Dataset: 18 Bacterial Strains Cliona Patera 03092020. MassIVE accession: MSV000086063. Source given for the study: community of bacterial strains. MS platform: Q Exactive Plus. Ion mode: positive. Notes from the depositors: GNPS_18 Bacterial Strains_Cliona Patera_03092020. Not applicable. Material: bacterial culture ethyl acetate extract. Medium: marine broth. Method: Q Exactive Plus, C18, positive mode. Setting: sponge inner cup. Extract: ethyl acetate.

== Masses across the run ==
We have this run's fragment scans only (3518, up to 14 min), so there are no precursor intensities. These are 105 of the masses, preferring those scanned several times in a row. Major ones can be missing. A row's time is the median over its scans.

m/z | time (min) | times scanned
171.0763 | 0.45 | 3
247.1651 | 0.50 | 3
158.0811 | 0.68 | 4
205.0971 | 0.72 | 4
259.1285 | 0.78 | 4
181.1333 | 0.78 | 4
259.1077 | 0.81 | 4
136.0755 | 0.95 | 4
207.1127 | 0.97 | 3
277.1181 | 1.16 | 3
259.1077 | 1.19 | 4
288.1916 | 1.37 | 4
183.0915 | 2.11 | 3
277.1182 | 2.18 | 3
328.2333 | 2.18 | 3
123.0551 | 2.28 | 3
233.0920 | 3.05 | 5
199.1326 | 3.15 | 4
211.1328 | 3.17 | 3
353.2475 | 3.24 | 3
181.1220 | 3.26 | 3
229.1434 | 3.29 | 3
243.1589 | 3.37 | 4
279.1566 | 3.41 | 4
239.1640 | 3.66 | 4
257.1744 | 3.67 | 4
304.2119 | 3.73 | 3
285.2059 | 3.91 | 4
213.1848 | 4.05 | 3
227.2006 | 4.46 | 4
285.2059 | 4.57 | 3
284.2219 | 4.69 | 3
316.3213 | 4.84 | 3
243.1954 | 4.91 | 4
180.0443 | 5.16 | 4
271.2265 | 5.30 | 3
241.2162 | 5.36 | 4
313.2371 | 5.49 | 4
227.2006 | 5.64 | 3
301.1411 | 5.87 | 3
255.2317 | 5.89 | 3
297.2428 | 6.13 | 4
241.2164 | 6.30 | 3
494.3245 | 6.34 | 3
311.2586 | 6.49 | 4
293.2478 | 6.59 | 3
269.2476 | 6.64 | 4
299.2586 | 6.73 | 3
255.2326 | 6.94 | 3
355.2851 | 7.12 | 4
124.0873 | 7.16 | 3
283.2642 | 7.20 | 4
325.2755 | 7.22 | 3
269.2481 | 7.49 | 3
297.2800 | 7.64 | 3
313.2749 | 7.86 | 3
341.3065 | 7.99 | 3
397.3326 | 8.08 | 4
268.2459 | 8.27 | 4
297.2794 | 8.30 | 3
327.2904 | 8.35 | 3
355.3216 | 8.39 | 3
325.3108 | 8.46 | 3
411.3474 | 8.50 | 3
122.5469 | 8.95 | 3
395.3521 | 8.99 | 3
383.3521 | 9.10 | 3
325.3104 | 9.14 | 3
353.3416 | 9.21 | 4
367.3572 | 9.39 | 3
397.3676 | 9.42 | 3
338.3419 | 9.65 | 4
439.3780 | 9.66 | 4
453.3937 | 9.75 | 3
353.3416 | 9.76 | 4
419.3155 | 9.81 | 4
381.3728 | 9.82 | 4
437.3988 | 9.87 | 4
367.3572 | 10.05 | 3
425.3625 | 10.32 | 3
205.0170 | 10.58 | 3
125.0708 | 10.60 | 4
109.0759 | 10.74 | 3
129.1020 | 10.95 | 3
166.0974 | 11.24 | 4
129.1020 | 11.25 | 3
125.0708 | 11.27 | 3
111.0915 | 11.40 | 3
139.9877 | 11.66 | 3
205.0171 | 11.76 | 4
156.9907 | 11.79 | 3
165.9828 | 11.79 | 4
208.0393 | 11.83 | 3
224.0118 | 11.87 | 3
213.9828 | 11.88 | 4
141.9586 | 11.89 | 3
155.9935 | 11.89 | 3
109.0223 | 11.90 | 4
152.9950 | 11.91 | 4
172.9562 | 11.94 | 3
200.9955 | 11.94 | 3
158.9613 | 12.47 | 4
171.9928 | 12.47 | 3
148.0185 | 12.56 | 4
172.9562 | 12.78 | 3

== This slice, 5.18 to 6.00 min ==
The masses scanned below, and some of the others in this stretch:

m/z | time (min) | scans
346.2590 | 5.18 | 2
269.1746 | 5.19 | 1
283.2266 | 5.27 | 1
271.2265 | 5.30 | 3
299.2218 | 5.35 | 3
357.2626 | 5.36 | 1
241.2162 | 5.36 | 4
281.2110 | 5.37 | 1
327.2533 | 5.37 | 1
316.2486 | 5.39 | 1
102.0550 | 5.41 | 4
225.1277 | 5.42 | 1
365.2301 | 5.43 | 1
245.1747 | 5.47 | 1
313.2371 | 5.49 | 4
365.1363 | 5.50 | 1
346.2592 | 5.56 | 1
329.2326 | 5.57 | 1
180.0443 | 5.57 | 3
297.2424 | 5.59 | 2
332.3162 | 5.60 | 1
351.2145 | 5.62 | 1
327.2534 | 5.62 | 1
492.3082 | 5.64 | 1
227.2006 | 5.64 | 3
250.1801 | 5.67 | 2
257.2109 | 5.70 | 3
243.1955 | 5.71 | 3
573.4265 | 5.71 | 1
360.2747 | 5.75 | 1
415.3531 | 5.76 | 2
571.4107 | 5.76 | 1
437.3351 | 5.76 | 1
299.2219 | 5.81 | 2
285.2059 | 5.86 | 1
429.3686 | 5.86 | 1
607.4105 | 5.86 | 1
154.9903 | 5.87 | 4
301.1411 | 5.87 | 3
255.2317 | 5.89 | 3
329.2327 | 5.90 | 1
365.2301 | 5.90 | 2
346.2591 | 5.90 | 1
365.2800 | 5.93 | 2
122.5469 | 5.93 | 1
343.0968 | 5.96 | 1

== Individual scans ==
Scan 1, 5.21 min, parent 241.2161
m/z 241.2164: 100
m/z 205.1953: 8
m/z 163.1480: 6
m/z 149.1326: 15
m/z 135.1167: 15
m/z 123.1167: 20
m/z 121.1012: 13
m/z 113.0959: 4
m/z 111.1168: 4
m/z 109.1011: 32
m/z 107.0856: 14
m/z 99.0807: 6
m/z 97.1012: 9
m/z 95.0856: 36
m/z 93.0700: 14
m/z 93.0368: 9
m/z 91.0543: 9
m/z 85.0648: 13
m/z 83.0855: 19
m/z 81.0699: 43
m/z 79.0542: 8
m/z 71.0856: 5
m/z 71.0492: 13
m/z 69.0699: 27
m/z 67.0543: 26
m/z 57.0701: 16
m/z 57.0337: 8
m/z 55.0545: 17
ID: Composition C15H29O2+; not identified further.
Peaks:
  m/z 55.0545 C4H7+
  m/z 57.0337 C3H5O+
  m/z 57.0701 C4H9+
  m/z 67.0543 C5H7+
  m/z 69.0699 C5H9+
  m/z 71.0492 C4H7O+
  m/z 71.0856 C5H11+
  m/z 79.0542 C6H7+
  m/z 81.0699 C6H9+
  m/z 83.0855 C6H11+
  m/z 85.0648 C5H9O+
  m/z 91.0543 C7H7+
  m/z 93.0700 C7H9+
  m/z 95.0856 C7H11+
  m/z 97.1012 C7H13+
  m/z 99.0807 C6H11O+
  m/z 107.0856 C8H11+
  m/z 109.1011 C8H13+
  m/z 111.1168 C8H15+
  m/z 113.0959 C7H13O+
  m/z 121.1012 C9H13+
  m/z 123.1167 C9H15+
  m/z 163.1480 C12H19+
  m/z 205.1953 C15H25+ loss of 2 H2O
  m/z 241.2164 C15H29O2+ (precursor)

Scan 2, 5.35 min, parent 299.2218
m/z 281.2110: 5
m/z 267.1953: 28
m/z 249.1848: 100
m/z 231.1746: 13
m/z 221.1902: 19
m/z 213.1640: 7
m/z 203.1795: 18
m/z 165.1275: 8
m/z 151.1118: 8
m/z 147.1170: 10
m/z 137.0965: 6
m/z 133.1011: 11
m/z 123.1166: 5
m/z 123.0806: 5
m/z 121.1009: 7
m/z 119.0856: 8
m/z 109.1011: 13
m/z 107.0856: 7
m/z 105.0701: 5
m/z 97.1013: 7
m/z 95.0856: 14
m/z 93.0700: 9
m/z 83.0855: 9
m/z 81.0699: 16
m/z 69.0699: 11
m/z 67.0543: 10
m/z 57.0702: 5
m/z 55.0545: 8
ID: Tentatively the lipid FA 16:2;O2 methyl ester (C17H30O4, [M+H]+).
Peaks:
  m/z 55.0545 C4H7+
  m/z 57.0702 C4H9+
  m/z 67.0543 C5H7+
  m/z 69.0699 C5H9+
  m/z 81.0699 C6H9+
  m/z 83.0855 C6H11+
  m/z 93.0700 C7H9+
  m/z 95.0856 C7H11+
  m/z 97.1013 C7H13+
  m/z 105.0701 C8H9+
  m/z 107.0856 C8H11+
  m/z 109.1011 C8H13+
  m/z 119.0856 C9H11+
  m/z 121.1009 C9H13+
  m/z 123.0806 C8H11O+
  m/z 123.1166 C9H15+
  m/z 133.1011 C10H13+
  m/z 137.0965 C9H13O+
  m/z 147.1170 C11H15+
  m/z 151.1118 C10H15O+
  m/z 165.1275 C11H17O+
  m/z 203.1795 C15H23+
  m/z 213.1640 C16H21+
  m/z 221.1902 C15H25O+ loss of C2H6O3
  m/z 231.1746 C16H23O+
  m/z 249.1848 C16H25O2+
  m/z 267.1953 C16H27O3+ loss of CH4O
  m/z 281.2110 C17H29O3+ loss of H2O

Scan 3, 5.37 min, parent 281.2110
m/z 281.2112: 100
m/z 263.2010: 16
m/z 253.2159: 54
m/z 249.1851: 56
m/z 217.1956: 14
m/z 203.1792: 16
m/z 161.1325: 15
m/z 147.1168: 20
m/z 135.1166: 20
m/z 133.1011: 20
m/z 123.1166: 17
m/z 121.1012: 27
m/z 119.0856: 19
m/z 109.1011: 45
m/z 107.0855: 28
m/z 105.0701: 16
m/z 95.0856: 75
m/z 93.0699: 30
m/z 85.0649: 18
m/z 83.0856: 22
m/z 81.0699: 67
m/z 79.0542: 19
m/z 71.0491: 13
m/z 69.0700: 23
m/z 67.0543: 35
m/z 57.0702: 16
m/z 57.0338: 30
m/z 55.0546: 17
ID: Elutes with scan 2, and the two masses fit one molecule, C17H30O4, as [M+H]+ there and [M+H-H2O]+ here. So this ion is probably C17H29O3+.
Peaks:
  m/z 55.0546 C4H7+
  m/z 57.0338 C3H5O+
  m/z 57.0702 C4H9+
  m/z 67.0543 C5H7+
  m/z 69.0700 C5H9+
  m/z 71.0491 C4H7O+
  m/z 79.0542 C6H7+
  m/z 81.0699 C6H9+
  m/z 83.0856 C6H11+
  m/z 85.0649 C5H9O+
  m/z 93.0699 C7H9+
  m/z 95.0856 C7H11+
  m/z 105.0701 C8H9+
  m/z 107.0855 C8H11+
  m/z 109.1011 C8H13+
  m/z 119.0856 C9H11+
  m/z 121.1012 C9H13+
  m/z 123.1166 C9H15+
  m/z 133.1011 C10H13+
  m/z 135.1166 C10H15+
  m/z 147.1168 C11H15+
  m/z 161.1325 C12H17+
  m/z 203.1792 C15H23+ loss of C2H6O3
  m/z 217.1956 C16H25+ loss of CH2O2 + H2O
  m/z 249.1851 C16H25O2+ loss of CH4O
  m/z 253.2159 C16H29O2+ loss of CO
  m/z 263.2010 C17H27O2+ loss of H2O
  m/z 281.2112 C17H29O3+ (precursor)

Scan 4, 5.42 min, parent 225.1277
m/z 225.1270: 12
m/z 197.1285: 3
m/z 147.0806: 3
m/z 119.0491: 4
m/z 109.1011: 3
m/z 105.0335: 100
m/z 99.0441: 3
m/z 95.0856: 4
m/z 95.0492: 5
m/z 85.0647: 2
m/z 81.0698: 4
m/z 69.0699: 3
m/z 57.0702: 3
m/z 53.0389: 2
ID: Ion C16H17O+, likely [M+H]+ of C16H16O; structure open.
Peaks:
  m/z 81.0698 C6H9+
  m/z 95.0492 C6H7O+
  m/z 95.0856 C7H11+
  m/z 105.0335 C7H5O+
  m/z 119.0491 C8H7O+
  m/z 225.1270 C16H17O+ (precursor)

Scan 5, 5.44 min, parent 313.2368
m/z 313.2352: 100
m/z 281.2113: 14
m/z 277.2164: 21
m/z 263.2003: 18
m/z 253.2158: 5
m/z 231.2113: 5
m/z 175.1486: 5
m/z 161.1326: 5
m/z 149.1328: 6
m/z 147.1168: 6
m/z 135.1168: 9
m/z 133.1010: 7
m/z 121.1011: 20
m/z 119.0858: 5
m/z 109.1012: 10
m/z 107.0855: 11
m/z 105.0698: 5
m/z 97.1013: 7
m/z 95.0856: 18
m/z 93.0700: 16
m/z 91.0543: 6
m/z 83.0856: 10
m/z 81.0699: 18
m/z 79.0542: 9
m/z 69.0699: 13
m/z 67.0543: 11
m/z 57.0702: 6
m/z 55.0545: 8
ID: Level 3: related to the [M+CH3OH+H]+ ion of Acaranoic acid, CCCCCCCCCCC1CC(C(=O)O)C(C)C(=O)O1, with -H2O (-18.0106 Da). That gives C18H33O4+. The scaffold is a hypothesis.
Peaks:
  m/z 55.0545 C4H7+
  m/z 57.0702 C4H9+
  m/z 67.0543 C5H7+
  m/z 69.0699 C5H9+
  m/z 79.0542 C6H7+
  m/z 81.0699 C6H9+
  m/z 83.0856 C6H11+
  m/z 91.0543 C7H7+
  m/z 93.0700 C7H9+
  m/z 95.0856 C7H11+
  m/z 97.1013 C7H13+
  m/z 105.0698 C8H9+
  m/z 107.0855 C8H11+
  m/z 109.1012 C8H13+
  m/z 119.0858 C9H11+
  m/z 121.1011 C9H13+
  m/z 133.1010 C10H13+
  m/z 135.1168 C10H15+
  m/z 147.1168 C11H15+
  m/z 161.1326 C12H17+
  m/z 263.2003 C17H27O2+
  m/z 277.2164 C18H29O2+ loss of 2 H2O
  m/z 281.2113 C17H29O3+ loss of CH4O
  m/z 313.2352 C18H33O4+ (precursor)

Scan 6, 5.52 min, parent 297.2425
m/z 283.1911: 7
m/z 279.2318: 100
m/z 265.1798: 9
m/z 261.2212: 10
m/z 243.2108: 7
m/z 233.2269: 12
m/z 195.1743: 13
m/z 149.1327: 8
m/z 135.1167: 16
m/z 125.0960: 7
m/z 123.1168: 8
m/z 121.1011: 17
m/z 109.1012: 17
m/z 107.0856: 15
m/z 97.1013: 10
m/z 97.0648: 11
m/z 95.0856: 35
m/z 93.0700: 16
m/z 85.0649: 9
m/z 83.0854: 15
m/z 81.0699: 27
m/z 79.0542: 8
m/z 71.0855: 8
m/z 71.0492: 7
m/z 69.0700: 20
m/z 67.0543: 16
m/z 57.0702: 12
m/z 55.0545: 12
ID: Composition C18H33O3+; not identified further.
Peaks:
  m/z 55.0545 C4H7+
  m/z 57.0702 C4H9+
  m/z 67.0543 C5H7+
  m/z 69.0700 C5H9+
  m/z 71.0492 C4H7O+
  m/z 71.0855 C5H11+
  m/z 79.0542 C6H7+
  m/z 81.0699 C6H9+
  m/z 83.0854 C6H11+
  m/z 85.0649 C5H9O+
  m/z 93.0700 C7H9+
  m/z 95.0856 C7H11+
  m/z 97.0648 C6H9O+
  m/z 97.1013 C7H13+
  m/z 107.0856 C8H11+
  m/z 109.1012 C8H13+
  m/z 121.1011 C9H13+
  m/z 123.1168 C9H15+
  m/z 125.0960 C8H13O+
  m/z 135.1167 C10H15+
  m/z 149.1327 C11H17+
  m/z 195.1743 C13H23O+
  m/z 233.2269 C17H29+ loss of CH2O2 + H2O
  m/z 243.2108 C18H27+ loss of 3 H2O
  m/z 261.2212 C18H29O+ loss of 2 H2O
  m/z 279.2318 C18H31O2+ loss of H2O

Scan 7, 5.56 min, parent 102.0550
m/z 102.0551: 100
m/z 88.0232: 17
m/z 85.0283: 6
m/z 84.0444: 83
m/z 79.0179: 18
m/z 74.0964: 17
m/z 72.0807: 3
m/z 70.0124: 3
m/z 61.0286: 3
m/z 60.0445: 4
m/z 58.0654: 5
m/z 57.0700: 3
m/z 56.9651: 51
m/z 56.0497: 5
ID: Ion C4H8NO2+, likely [M+H]+ of C4H7NO2; structure open.

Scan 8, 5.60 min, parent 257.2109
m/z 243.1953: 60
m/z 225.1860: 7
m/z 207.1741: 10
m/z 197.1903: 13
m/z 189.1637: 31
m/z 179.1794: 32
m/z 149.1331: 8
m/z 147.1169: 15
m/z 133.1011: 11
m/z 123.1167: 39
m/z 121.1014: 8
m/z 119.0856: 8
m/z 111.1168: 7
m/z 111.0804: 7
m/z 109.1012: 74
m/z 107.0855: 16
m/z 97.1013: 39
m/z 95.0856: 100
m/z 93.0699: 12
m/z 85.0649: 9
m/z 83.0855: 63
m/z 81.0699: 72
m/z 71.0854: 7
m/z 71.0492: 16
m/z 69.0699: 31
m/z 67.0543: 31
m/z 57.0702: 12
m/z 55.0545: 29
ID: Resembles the [M+H]+ spectrum of FA 16:1 (m/z 255.2319); the precursor differs by +O -CH2. That gives C15H28O3 ([M+H]+). Treat the relationship as a lead only.
Peaks:
  m/z 55.0545 C4H7+
  m/z 57.0702 C4H9+
  m/z 67.0543 C5H7+
  m/z 69.0699 C5H9+
  m/z 71.0492 C4H7O+
  m/z 71.0854 C5H11+
  m/z 81.0699 C6H9+
  m/z 83.0855 C6H11+
  m/z 85.0649 C5H9O+
  m/z 93.0699 C7H9+
  m/z 95.0856 C7H11+
  m/z 97.1013 C7H13+
  m/z 107.0855 C8H11+
  m/z 109.1012 C8H13+
  m/z 111.0804 C7H11O+
  m/z 111.1168 C8H15+
  m/z 121.1014 C9H13+
  m/z 123.1167 C9H15+

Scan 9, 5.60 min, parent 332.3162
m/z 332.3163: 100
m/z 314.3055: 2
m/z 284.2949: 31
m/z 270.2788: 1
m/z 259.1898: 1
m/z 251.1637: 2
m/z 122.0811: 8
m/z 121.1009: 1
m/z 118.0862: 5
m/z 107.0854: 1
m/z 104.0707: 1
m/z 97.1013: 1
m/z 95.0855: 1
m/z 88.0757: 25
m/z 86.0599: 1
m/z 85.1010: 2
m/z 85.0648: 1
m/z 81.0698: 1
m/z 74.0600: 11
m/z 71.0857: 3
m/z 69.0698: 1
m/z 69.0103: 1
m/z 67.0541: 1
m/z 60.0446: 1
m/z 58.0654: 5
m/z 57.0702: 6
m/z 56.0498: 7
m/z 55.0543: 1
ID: Composition C19H42NO3+; not identified further.
Peaks:
  m/z 56.0498 C3H6N+
  m/z 57.0702 C4H9+
  m/z 58.0654 C3H8N+
  m/z 71.0857 C5H11+
  m/z 74.0600 C3H8NO+
  m/z 85.1010 C6H13+
  m/z 86.0599 C4H8NO+
  m/z 88.0757 C4H10NO+
  m/z 118.0862 C5H12NO2+
  m/z 122.0811 C4H12NO3+
  m/z 284.2949 C18H38NO+ loss of CH4O2
  m/z 314.3055 C19H40NO2+ loss of H2O
  m/z 332.3163 C19H42NO3+ (precursor)

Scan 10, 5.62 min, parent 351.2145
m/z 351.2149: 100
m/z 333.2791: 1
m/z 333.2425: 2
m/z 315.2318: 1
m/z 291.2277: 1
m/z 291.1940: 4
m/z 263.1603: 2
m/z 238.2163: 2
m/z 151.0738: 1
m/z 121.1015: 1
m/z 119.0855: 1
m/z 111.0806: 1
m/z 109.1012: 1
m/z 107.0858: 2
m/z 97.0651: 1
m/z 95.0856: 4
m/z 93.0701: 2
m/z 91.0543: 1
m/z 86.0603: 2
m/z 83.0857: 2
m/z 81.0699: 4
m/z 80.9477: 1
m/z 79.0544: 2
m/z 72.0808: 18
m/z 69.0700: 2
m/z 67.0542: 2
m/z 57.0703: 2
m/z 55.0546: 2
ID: Ion C18H32NaO5+, likely [M+Na]+ of C18H32O5; structure open. Another ion of the same compound would help confirm this.
Peaks:
  m/z 55.0546 C4H7+
  m/z 57.0703 C4H9+
  m/z 67.0542 C5H7+
  m/z 69.0700 C5H9+
  m/z 79.0544 C6H7+
  m/z 81.0699 C6H9+
  m/z 83.0857 C6H11+
  m/z 91.0543 C7H7+
  m/z 93.0701 C7H9+
  m/z 95.0856 C7H11+
  m/z 97.0651 C6H9O+
  m/z 107.0858 C8H11+
  m/z 109.1012 C8H13+
  m/z 111.0806 C7H11O+
  m/z 119.0855 C9H11+
  m/z 121.1015 C9H13+
  m/z 151.0738 C7H12NaO2+
  m/z 291.1940 C16H28NaO3+ loss of C2H4O2
  m/z 351.2149 C18H32NaO5+ (precursor)

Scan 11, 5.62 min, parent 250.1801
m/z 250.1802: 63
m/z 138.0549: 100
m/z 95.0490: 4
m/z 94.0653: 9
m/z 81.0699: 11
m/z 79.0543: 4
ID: Ion C15H24NO2+, likely [M+H]+ of C15H23NO2; structure open.
Peaks:
  m/z 81.0699 C6H9+
  m/z 94.0653 C6H8N+
  m/z 138.0549 C7H8NO2+
  m/z 250.1802 C15H24NO2+ (precursor)

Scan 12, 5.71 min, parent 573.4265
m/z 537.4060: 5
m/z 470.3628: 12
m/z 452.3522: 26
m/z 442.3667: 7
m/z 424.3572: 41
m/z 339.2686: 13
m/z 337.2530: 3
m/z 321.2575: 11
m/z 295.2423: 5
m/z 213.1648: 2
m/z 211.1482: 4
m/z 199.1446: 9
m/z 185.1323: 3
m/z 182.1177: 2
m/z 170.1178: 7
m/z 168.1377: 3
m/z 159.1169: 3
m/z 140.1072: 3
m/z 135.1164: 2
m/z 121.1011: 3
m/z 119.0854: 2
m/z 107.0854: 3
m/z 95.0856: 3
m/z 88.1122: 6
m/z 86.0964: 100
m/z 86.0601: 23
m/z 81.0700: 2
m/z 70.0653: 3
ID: Composition C34H57N2O5+; not identified further.
Peaks:
  m/z 86.0601 C4H8NO+
  m/z 86.0964 C5H12N+
  m/z 88.1122 C5H14N+
  m/z 170.1178 C9H16NO2+
  m/z 199.1446 C10H19N2O2+
  m/z 295.2423 C22H31+
  m/z 321.2575 C24H33+
  m/z 339.2686 C24H35O+
  m/z 424.3572 C29H46NO+
  m/z 442.3667 C29H48NO2+
  m/z 452.3522 C30H46NO2+
  m/z 470.3628 C30H48NO3+
  m/z 537.4060 C34H53N2O3+ loss of 2 H2O

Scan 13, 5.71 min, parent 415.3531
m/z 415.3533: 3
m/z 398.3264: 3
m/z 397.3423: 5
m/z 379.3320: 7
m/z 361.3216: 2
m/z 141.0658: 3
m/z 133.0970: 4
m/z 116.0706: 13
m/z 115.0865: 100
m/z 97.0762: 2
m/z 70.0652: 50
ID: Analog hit: 3-hydroxyhexadecanoyl ornithine | CCCCCCCCCCCCCC(O)CC(=O)NC(CCCN)C(=O)O | [M+H]+ | delta +28.0313 | +C2H4. So [M+H]+ of C23H46N2O4. The scaffold is a hypothesis.
Peaks:
  m/z 70.0652 C4H8N+
  m/z 115.0865 C5H11N2O+
  m/z 116.0706 C5H10NO2+
  m/z 133.0970 C5H13N2O2+
  m/z 379.3320 C23H43N2O2+ loss of 2 H2O
  m/z 397.3423 C23H45N2O3+ loss of H2O
  m/z 415.3533 C23H47N2O4+ (precursor)

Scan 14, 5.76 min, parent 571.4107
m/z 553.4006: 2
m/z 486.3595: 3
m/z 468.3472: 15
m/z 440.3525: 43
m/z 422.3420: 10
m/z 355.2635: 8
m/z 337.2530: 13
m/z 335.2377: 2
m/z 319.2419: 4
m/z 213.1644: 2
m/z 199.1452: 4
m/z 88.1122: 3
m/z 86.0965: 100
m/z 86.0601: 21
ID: Composition C34H55N2O5+; not identified further.
Peaks:
  m/z 86.0601 C4H8NO+
  m/z 86.0965 C5H12N+
  m/z 199.1452 C10H19N2O2+
  m/z 337.2530 C24H33O+
  m/z 355.2635 C24H35O2+
  m/z 422.3420 C29H44NO+
  m/z 440.3525 C29H46NO2+
  m/z 468.3472 C30H46NO3+
Candidates for C34H56N2O6 [M+H-H2O]+, with the chance of each:
  CCC(C)C(NC(=O)CCC(C)C1CCC2C3CCC4CC(=O)CCC4(C)C3CC(O)C12C)C(=O)NCCCC(=O)O (in silico) 0.06
  CCC(C)C(NC(=O)CCC(C)C1CCC2C3C(=O)CC4CC(O)CCC4(C)C3CCC12C)C(=O)NCCCC(=O)O (in silico) 0.04
  something else 0.90

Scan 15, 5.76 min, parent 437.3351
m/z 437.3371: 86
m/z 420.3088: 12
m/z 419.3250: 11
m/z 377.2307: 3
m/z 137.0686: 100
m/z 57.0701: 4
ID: Elutes with scan 13, and the two masses fit one molecule, C23H46N2O4, as [M+H]+ there and [M+Na]+ here. That would make the ion C23H46N2NaO4+.
Peaks:
  m/z 137.0686 C5H10N2NaO+
  m/z 419.3250 C23H44N2NaO3+ loss of H2O
  m/z 420.3088 C23H43NNaO4+ loss of NH3
  m/z 437.3371 C23H46N2NaO4+ (precursor)

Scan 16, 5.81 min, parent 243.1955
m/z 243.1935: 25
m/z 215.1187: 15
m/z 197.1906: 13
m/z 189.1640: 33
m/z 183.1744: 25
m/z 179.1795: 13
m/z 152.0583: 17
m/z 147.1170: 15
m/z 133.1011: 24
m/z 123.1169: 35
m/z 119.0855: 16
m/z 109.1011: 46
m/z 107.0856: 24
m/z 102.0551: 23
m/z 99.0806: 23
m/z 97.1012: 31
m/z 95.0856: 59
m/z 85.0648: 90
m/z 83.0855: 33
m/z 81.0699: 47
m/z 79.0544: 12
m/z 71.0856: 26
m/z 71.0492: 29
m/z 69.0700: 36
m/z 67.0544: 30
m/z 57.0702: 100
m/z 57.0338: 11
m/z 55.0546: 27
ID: Composition C14H27O3+; not identified further.
Peaks:
  m/z 55.0546 C4H7+
  m/z 57.0338 C3H5O+
  m/z 57.0702 C4H9+
  m/z 67.0544 C5H7+
  m/z 69.0700 C5H9+
  m/z 71.0492 C4H7O+
  m/z 71.0856 C5H11+
  m/z 79.0544 C6H7+
  m/z 81.0699 C6H9+
  m/z 83.0855 C6H11+
  m/z 85.0648 C5H9O+
  m/z 95.0856 C7H11+
  m/z 97.1012 C7H13+
  m/z 99.0806 C6H11O+
  m/z 107.0856 C8H11+
  m/z 109.1011 C8H13+
  m/z 119.0855 C9H11+
  m/z 123.1169 C9H15+
  m/z 133.1011 C10H13+
  m/z 147.1170 C11H15+
  m/z 179.1795 C13H23+ loss of CH2O2 + H2O
  m/z 183.1744 C12H23O+ loss of C2H4O2
  m/z 189.1640 C14H21+ loss of 3 H2O
  m/z 197.1906 C13H25O+ loss of CH2O2
  m/z 243.1935 C14H27O3+ (precursor)

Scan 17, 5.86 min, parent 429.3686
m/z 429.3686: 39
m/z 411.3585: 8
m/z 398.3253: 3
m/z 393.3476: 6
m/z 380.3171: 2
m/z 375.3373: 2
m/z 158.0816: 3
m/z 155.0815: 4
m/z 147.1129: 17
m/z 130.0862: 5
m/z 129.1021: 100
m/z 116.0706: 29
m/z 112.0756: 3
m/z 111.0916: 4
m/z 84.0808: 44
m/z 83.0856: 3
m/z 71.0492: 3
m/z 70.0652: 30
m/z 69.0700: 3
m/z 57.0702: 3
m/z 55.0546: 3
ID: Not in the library, but it fragments like 3-hydroxylauroyl lysine (CCCCCCCCCC(O)CC(=O)NC(CCCCN)C(=O)O) offset by +84.0939 = +C6H12. Formula C24H48N2O4, [M+H]+. Treat the relationship as a lead only.
Peaks:
  m/z 55.0546 C4H7+
  m/z 57.0702 C4H9+
  m/z 69.0700 C5H9+
  m/z 83.0856 C6H11+
  m/z 84.0808 C5H10N+
  m/z 111.0916 C6H11N2+
  m/z 112.0756 C6H10NO+
  m/z 129.1021 C6H13N2O+
  m/z 130.0862 C6H12NO2+
  m/z 147.1129 C6H15N2O2+
  m/z 155.0815 C7H11N2O2+
  m/z 375.3373 C24H43N2O+ loss of 3 H2O
  m/z 393.3476 C24H45N2O2+ loss of 2 H2O
  m/z 411.3585 C24H47N2O3+ loss of H2O
  m/z 429.3686 C24H49N2O4+ (precursor)

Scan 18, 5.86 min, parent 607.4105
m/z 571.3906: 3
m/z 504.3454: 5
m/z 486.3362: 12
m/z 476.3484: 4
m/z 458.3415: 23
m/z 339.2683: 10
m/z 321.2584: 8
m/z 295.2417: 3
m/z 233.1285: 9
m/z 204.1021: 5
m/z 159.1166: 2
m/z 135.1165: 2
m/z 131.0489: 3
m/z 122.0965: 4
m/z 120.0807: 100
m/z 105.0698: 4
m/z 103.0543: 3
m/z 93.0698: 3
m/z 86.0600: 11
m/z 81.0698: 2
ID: Composition C37H55N2O5+; not identified further.
Peaks:
  m/z 86.0600 C4H8NO+
  m/z 120.0807 C8H10N+
  m/z 204.1021 C12H14NO2+
  m/z 233.1285 C13H17N2O2+
  m/z 321.2584 C24H33+
  m/z 339.2683 C24H35O+
  m/z 458.3415 C32H44NO+
  m/z 486.3362 C33H44NO2+
  m/z 504.3454 C33H46NO3+

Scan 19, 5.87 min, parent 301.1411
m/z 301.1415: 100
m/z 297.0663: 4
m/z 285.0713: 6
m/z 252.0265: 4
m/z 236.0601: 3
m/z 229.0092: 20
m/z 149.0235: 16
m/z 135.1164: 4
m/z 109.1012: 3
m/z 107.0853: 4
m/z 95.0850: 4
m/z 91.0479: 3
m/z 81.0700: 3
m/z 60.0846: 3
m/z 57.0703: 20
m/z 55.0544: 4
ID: Best ion formula, uncertain: C16H22NaO4+. Class: Benzene and substituted derivatives.
Peaks:
  m/z 55.0544 C4H7+
  m/z 57.0703 C4H9+
  m/z 81.0700 C6H9+
  m/z 95.0850 C7H11+
  m/z 107.0853 C8H11+
  m/z 109.1012 C8H13+
  m/z 135.1164 C10H15+
  m/z 149.0235 C8H5O3+
  m/z 301.1415 C16H22NaO4+ (precursor)

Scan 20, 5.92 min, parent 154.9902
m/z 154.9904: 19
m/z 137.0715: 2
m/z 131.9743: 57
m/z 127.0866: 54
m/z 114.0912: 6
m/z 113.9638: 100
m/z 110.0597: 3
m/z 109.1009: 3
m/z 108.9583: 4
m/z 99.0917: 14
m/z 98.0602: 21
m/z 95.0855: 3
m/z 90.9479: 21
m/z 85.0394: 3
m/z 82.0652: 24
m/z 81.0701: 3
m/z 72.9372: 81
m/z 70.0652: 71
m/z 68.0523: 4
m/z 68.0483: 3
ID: Probably not a sample metabolite as such: iron adduct ion, FeC4H7N2O+.

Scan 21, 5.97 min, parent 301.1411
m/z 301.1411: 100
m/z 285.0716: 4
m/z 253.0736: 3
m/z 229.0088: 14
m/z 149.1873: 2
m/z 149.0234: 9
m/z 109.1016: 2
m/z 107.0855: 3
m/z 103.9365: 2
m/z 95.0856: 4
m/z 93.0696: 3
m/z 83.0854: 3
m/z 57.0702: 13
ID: Best ion formula, uncertain: C16H22NaO4+. Class: Benzene and substituted derivatives.
Peaks:
  m/z 57.0702 C4H9+
  m/z 83.0854 C6H11+
  m/z 93.0696 C7H9+
  m/z 95.0856 C7H11+
  m/z 107.0855 C8H11+
  m/z 109.1016 C8H13+
  m/z 149.0234 C8H5O3+
  m/z 301.1411 C16H22NaO4+ (precursor)

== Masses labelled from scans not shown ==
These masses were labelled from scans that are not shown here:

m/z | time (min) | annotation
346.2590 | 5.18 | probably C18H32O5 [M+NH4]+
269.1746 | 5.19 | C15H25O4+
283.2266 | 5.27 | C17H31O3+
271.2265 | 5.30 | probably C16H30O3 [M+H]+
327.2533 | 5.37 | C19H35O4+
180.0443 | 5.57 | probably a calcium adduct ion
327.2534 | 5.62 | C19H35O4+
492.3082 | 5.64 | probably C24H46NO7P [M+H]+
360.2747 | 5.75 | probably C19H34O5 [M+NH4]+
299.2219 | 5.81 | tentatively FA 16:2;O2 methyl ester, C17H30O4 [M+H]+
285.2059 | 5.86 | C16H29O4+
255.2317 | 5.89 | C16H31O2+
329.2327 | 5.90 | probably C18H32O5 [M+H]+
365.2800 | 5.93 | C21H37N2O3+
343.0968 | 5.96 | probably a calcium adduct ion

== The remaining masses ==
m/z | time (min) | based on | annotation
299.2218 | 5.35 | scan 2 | tentatively FA 16:2;O2 methyl ester, C17H30O4 [M+H]+
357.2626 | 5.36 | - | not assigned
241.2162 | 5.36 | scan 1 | C15H29O2+
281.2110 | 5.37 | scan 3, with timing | probably [M+H-H2O]+ of the molecule that gives 299.2218 (tentatively FA 16:2;O2 methyl ester)
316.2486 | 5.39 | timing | probably [M+NH4]+ of the molecule that gives 299.2218 (tentatively FA 16:2;O2 methyl ester)
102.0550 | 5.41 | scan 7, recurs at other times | probably C4H7NO2 [M+H]+ (perhaps background, or a peak's tail)
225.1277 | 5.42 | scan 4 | probably C16H16O [M+H]+
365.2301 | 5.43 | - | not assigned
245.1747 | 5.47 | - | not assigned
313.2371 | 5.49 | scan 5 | C18H33O4+
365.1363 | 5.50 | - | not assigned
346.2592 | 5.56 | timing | probably [M+NH4]+ of the molecule that gives 351.2145 (C18H32O5)
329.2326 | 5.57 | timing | probably [M+H]+ of the molecule that gives 351.2145 (C18H32O5)
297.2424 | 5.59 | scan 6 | C18H33O3+
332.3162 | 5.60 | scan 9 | C19H42NO3+
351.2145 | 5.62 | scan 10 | probably C18H32O5 [M+Na]+
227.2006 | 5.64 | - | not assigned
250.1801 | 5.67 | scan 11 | probably C15H23NO2 [M+H]+
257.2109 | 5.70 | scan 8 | probably C15H28O3 [M+H]+
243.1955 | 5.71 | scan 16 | C14H27O3+
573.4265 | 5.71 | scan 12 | C34H57N2O5+
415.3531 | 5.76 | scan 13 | probably C23H46N2O4 [M+H]+
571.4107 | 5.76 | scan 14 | C34H55N2O5+
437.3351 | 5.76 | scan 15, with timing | probably [M+Na]+ of the molecule that gives 415.3531 (C23H46N2O4)
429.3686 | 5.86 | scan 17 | probably C24H48N2O4 [M+H]+
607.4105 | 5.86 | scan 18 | C37H55N2O5+
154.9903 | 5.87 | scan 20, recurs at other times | probably an iron adduct ion (perhaps background, or a peak's tail)
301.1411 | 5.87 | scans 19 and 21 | tentatively C16H22NaO4+
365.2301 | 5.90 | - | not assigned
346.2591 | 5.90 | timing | probably [M+NH4]+ of the molecule that gives 329.2327 (C18H32O5)
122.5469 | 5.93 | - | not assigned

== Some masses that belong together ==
- At 5.35 min, 3 masses probably come from one molecule, tentatively FA 16:2;O2 methyl ester (C17H30O4): 299.2218 [M+H]+, 316.2486 [M+NH4]+ and 281.2110 [M+H-H2O]+.
- At 5.62 min, 3 masses probably come from one molecule, C18H32O5: 351.2145 [M+Na]+, 329.2326 [M+H]+ and 346.2592 [M+NH4]+.
- At 5.76 min, 2 masses probably come from one molecule, C23H46N2O4: 415.3531 [M+H]+ and 437.3351 [M+Na]+.
- At 5.90 min, 2 masses probably come from one molecule, C18H32O5: 329.2327 [M+H]+ and 346.2591 [M+NH4]+.